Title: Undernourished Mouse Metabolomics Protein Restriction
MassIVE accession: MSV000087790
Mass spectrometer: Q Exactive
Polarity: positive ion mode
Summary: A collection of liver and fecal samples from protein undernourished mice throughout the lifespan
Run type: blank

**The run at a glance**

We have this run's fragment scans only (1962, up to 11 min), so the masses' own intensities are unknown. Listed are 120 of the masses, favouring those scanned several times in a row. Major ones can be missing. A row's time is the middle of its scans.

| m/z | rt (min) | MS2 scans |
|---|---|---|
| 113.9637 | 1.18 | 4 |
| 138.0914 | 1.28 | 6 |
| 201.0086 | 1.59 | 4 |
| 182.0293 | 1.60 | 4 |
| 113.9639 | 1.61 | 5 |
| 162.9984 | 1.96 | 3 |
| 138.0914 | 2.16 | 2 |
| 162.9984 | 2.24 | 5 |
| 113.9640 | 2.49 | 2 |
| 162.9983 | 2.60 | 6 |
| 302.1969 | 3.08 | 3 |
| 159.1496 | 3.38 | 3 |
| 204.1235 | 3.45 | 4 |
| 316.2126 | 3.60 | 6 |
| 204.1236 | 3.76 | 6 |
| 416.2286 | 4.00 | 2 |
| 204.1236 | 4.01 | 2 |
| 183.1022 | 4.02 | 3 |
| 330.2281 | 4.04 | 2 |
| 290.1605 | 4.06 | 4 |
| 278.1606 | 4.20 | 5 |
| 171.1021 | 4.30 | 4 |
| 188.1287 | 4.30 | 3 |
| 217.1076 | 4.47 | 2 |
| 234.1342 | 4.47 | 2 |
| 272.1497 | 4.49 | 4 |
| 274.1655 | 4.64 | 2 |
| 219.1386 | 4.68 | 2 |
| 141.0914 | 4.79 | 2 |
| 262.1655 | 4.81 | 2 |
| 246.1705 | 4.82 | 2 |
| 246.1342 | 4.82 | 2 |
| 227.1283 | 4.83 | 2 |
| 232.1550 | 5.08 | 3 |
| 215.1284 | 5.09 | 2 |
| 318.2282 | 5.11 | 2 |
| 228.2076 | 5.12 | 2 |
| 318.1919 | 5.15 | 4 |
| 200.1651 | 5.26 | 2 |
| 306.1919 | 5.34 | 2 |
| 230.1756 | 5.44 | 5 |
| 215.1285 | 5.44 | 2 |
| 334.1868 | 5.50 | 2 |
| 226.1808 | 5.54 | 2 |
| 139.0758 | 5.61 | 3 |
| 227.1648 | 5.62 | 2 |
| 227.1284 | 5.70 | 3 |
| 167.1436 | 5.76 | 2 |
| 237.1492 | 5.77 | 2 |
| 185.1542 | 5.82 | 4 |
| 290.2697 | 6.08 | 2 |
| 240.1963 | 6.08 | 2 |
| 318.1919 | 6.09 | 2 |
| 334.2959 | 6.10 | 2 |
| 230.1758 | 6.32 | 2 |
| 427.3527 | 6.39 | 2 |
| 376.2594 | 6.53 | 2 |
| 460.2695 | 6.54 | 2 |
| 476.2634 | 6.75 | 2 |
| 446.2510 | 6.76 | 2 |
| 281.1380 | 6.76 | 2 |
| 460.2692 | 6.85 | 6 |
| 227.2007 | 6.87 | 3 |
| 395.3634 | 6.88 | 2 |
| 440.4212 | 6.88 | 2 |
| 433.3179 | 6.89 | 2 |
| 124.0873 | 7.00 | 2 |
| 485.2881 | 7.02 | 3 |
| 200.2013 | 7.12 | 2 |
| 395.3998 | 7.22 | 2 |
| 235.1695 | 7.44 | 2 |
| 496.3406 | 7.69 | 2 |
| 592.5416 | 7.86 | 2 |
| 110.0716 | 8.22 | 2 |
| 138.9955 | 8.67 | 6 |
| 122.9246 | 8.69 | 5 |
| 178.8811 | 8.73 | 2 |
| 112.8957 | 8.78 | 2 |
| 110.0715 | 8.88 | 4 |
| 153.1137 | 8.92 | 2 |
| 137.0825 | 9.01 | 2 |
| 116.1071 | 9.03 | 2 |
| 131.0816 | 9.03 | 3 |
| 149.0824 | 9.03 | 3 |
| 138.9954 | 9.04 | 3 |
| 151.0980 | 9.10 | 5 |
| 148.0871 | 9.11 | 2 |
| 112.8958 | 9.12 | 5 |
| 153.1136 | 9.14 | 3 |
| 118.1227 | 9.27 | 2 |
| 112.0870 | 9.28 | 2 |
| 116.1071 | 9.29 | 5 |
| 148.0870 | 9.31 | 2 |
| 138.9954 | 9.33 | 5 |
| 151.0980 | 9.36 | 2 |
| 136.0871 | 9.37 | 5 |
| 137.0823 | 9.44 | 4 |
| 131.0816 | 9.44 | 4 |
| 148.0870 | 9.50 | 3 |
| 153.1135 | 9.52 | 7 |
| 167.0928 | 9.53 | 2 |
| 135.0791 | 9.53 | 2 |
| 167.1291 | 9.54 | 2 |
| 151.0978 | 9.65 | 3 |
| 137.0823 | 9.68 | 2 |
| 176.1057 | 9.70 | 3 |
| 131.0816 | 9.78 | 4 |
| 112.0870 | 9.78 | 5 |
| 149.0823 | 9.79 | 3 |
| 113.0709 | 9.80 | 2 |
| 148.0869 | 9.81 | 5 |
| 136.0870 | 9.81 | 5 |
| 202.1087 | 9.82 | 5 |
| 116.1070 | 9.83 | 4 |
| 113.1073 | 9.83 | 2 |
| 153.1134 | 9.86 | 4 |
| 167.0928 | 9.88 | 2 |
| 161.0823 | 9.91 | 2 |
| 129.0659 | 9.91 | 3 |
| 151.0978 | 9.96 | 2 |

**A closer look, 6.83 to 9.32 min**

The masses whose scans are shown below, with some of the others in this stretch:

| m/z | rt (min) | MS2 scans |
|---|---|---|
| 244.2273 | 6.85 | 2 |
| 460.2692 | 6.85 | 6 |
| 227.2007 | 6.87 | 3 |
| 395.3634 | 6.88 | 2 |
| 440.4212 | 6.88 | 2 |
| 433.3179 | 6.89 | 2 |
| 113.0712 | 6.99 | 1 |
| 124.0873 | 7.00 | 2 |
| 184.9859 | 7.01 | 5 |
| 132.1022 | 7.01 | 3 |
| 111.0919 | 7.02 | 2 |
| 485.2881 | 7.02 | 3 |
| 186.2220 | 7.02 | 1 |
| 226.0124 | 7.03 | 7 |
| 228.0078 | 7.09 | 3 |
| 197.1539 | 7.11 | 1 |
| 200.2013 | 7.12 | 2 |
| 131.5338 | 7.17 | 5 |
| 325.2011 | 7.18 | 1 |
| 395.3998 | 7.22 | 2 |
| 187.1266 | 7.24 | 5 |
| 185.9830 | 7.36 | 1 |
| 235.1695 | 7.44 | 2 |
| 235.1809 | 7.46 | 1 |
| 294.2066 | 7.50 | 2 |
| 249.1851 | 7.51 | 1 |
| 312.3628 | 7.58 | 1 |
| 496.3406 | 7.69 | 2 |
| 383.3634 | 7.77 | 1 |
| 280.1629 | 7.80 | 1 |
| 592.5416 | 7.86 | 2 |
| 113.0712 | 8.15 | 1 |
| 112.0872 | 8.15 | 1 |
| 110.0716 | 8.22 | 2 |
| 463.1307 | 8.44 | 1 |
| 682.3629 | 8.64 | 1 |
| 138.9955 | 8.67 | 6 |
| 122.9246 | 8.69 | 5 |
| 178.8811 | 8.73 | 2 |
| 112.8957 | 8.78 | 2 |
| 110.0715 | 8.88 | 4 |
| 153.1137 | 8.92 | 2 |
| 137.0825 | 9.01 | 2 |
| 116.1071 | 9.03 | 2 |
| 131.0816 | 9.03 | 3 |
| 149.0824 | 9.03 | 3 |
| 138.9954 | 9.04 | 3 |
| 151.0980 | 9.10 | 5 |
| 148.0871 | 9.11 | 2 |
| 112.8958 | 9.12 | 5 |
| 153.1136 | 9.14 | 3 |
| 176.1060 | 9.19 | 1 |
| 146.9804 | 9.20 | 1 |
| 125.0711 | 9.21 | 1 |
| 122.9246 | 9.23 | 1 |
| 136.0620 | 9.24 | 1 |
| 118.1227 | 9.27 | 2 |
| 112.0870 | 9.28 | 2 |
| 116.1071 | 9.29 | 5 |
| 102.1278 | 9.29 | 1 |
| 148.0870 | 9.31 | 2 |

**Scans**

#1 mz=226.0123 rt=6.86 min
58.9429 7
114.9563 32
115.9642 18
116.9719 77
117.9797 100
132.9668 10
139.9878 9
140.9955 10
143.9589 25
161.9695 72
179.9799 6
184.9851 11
Likely inorganic or metal-containing ion.

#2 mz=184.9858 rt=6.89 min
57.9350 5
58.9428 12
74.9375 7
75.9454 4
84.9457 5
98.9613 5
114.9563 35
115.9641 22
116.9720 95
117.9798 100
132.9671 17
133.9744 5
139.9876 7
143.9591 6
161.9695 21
Likely inorganic or metal-containing ion.

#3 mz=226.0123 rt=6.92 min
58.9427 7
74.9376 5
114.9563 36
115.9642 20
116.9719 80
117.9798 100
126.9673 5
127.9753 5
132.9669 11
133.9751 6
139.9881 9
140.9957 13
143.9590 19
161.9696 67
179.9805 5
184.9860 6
Likely inorganic or metal-containing ion.

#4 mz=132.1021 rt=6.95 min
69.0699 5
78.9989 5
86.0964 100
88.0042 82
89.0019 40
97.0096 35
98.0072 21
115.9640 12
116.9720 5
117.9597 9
[M+H]+ of C6H13NO2; a weak lead is Leucine, CC(C)CC(N)C(=O)O or something close to it. Much of the strong signal is not assigned to this ion.

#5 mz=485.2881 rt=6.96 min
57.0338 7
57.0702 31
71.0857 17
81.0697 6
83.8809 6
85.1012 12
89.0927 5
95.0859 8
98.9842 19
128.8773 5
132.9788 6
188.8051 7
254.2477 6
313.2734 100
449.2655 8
A weak lead: LPG 16:0, C22H45O9P, [M+H]+.
Annotated peaks: 57.0338: C3H5O+ | 57.0702: C4H9+ | 71.0857: C5H11+ | 81.0697: C6H9+ | 85.1012: C6H13+ | 95.0859: C7H11+ | 98.9842: H4O4P+ | 313.2734: C19H37O3+ | 449.2655: C22H42O7P+

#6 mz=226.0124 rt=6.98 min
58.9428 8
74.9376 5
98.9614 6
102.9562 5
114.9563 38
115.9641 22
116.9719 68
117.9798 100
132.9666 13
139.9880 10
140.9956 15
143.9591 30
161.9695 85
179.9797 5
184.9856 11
Likely inorganic or metal-containing ion.

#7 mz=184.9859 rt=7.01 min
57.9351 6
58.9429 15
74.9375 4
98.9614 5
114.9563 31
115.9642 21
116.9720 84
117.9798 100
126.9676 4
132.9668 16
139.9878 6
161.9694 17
Likely inorganic or metal-containing ion.

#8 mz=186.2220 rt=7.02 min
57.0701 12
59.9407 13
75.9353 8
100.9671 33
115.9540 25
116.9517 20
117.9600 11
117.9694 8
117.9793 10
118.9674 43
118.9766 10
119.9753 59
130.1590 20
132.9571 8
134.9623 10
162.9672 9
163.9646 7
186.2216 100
Ion formula C12H28N+; adduct and structure open. Much of the strong signal is not assigned to this ion.

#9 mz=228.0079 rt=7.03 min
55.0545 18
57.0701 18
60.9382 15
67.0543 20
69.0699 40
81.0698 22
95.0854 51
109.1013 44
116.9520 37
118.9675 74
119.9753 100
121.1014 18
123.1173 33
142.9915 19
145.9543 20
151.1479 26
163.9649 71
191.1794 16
Likely inorganic or metal-containing ion. A better scan would help confirm this.

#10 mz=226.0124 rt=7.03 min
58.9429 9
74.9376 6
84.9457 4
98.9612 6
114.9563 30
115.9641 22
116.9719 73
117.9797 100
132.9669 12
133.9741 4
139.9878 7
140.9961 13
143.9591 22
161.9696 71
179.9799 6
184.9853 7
Likely inorganic or metal-containing ion.

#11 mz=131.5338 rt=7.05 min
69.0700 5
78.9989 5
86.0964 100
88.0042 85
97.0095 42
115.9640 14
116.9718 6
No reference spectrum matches. No formula scored well.

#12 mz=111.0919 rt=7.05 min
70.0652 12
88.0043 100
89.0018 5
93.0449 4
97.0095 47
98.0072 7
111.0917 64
Ion formula C6H11N2+; adduct and structure open. A better scan would help confirm this. Much of the strong signal is not assigned to this ion.

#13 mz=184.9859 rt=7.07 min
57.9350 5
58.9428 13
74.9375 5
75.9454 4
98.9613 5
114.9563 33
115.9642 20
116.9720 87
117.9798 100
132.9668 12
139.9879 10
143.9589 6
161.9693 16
Likely inorganic or metal-containing ion.

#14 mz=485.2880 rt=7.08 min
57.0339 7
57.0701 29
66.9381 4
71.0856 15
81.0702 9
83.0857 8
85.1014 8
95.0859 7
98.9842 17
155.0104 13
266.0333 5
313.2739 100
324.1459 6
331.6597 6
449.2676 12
A weak lead: LPG 16:0, C22H45O9P, [M+H]+.
Annotated peaks: 57.0339: C3H5O+ | 57.0701: C4H9+ | 71.0856: C5H11+ | 81.0702: C6H9+ | 83.0857: C6H11+ | 85.1014: C6H13+ | 95.0859: C7H11+ | 98.9842: H4O4P+ | 155.0104: C3H8O5P+ | 313.2739: C19H37O3+ | 449.2676: C22H42O7P+

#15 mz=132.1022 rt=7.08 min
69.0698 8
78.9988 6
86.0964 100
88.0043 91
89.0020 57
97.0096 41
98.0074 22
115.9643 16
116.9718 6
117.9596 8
[M+H]+ of C6H13NO2; a weak lead is Leucine, CC(C)CC(N)C(=O)O or something close to it. Much of the strong signal is not assigned to this ion.

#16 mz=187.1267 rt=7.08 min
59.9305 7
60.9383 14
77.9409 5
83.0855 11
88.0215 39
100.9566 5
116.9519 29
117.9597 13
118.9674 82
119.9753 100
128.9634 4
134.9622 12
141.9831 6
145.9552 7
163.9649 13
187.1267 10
Ion formula probably C9H19N2S+. Much of the strong signal is not assigned to this ion.

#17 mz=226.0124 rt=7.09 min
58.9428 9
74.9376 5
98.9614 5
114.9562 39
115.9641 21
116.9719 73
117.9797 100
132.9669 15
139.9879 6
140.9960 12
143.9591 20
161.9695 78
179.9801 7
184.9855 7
Likely inorganic or metal-containing ion.

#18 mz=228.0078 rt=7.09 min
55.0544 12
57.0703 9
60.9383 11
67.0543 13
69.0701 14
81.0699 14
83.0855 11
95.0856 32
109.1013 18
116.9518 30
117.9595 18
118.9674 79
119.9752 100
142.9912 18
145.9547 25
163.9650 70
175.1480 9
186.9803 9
Likely inorganic or metal-containing ion.

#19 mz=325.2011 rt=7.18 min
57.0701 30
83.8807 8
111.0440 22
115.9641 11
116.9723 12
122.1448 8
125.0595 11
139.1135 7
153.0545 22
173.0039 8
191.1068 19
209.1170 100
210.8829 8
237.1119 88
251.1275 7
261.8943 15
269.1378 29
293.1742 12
Likely formula C18H28O5 ([M+H]+, ion C18H29O5+).
Annotated peaks: 57.0701: C4H9+ | 111.0440: C6H7O2+ | 125.0595: C7H9O2+ | 153.0545: C8H9O3+ | 191.1068: C12H15O2+ | 209.1170: C12H17O3+ | 237.1119: C13H17O4+ | 251.1275: C14H19O4+ | 269.1378: C14H21O5+ | 293.1742: C17H25O4+

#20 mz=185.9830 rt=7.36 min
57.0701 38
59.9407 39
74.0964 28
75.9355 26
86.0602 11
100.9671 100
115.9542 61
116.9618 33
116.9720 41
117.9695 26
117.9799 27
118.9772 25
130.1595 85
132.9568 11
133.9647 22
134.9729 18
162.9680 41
Likely inorganic or metal-containing ion.

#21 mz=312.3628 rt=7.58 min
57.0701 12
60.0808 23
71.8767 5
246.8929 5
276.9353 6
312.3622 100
Ion formula C21H46N+; adduct and structure open. Class: Organonitrogen compounds.
Annotated peaks: 57.0701: C4H9+ | 60.0808: C3H10N+ | 312.3622: C21H46N+ precursor

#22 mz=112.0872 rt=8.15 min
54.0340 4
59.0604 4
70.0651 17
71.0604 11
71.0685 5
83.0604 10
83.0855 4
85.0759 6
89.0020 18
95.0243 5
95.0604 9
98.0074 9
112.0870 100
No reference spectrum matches. No formula scored well. Neutral losses: NH3 to 95.0604, HCN to 85.0759. Low-mass fragments fit 95.0604 C5H7N2+, 85.0759 C4H9N2+, 83.0855 C6H11+, 83.0604 C4H7N2+, 71.0604 C3H7N2+, 70.0651 C4H8N+, 59.0604 C2H7N2+, 54.0340 C3H4N+.

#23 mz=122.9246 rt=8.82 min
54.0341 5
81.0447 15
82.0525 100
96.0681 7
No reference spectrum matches. No formula scored well.

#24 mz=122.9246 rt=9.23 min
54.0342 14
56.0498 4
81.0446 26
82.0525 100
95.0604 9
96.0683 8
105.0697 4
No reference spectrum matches. No formula scored well.

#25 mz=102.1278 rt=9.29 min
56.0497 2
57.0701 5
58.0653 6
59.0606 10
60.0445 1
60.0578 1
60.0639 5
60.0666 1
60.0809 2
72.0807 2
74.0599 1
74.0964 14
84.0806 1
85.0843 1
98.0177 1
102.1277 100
Tentatively Triethylamine, CCN(CC)CC (C6H15N, [M+H]+). Class: Organonitrogen compounds.
Chance of each structure for C6H15N [M+H]+: 0.60 Triethylamine, CCN(CC)CC | 0.04 N,N-dimethylbutylamine, CCCCN(C)C | 0.03 hexylamine, CCCCCCN | 0.33 other
Annotated peaks: 57.0701: C4H9+ | 58.0653: C3H8N+ | 60.0809: C3H10N+ | 72.0807: C4H10N+ | 74.0964: C4H12N+ | 102.1277: C6H16N+ precursor

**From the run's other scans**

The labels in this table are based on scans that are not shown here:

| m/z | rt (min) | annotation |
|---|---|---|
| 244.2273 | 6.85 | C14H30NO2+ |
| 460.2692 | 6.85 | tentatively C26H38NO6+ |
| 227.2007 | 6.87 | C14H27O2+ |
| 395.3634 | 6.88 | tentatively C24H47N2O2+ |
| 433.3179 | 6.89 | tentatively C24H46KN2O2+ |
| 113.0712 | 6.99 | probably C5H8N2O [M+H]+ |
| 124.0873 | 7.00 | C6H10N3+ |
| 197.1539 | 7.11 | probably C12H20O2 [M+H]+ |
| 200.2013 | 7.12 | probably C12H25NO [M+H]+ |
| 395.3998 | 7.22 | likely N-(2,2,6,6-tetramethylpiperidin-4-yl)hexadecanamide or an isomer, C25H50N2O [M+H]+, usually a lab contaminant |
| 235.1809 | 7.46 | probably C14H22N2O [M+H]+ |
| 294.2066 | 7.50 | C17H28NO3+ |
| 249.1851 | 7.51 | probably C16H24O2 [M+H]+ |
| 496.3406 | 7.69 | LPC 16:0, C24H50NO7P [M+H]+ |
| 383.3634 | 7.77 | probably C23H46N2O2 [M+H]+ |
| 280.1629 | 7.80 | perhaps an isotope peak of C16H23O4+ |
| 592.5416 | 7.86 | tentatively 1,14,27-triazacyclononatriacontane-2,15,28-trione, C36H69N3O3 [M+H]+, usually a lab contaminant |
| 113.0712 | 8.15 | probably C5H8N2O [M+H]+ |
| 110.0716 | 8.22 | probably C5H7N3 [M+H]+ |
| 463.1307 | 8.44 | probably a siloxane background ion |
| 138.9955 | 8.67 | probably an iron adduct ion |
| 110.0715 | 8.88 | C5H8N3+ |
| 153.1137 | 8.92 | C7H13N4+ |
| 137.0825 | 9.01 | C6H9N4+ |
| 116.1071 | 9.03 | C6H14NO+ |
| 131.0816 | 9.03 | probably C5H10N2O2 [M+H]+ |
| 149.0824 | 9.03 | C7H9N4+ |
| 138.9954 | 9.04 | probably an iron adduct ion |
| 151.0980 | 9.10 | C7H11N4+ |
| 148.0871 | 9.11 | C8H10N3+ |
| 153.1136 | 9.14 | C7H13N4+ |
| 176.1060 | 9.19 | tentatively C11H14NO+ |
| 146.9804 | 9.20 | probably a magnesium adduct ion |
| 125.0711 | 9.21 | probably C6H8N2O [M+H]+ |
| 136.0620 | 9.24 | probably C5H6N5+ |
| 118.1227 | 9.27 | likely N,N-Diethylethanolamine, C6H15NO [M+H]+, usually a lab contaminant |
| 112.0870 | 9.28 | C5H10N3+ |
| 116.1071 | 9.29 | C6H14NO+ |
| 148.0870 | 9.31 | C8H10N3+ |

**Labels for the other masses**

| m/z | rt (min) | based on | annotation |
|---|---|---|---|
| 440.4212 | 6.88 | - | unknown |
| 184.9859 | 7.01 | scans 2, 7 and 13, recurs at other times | probably an inorganic or metal-containing ion (perhaps background, or a peak's tail) |
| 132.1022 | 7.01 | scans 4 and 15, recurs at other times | tentatively Leucine or an isomer, C6H13NO2 [M+H]+ (the spectrum may be mixed) (perhaps background, or a peak's tail) |
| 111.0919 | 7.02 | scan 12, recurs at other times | probably C6H11N2+ (the spectrum may be mixed) (perhaps background, or a peak's tail) |
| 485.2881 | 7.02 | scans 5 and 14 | tentatively LPG 16:0, C22H45O9P [M+H]+ |
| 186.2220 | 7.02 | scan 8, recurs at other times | probably C12H28N+ (the spectrum may be mixed) (perhaps background, or a peak's tail) |
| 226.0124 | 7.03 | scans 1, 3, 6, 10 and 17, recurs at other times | probably an inorganic or metal-containing ion (perhaps background, or a peak's tail) |
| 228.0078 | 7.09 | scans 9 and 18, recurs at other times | probably an inorganic or metal-containing ion (perhaps background, or a peak's tail) |
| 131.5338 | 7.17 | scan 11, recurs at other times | unknown (perhaps background, or a peak's tail) |
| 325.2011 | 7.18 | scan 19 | probably C18H28O5 [M+H]+ |
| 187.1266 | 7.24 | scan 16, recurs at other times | tentatively C9H19N2S+ (the spectrum may be mixed) (perhaps background, or a peak's tail) |
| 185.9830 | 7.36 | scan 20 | probably an inorganic or metal-containing ion |
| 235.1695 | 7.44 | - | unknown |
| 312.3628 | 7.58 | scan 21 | C21H46N+ |
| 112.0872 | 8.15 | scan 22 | unknown |
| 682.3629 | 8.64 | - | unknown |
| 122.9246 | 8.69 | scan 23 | unknown |
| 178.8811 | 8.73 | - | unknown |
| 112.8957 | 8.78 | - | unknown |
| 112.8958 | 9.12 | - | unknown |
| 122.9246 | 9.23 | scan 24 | unknown |
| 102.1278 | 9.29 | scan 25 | tentatively Triethylamine, C6H15N [M+H]+, usually a lab contaminant |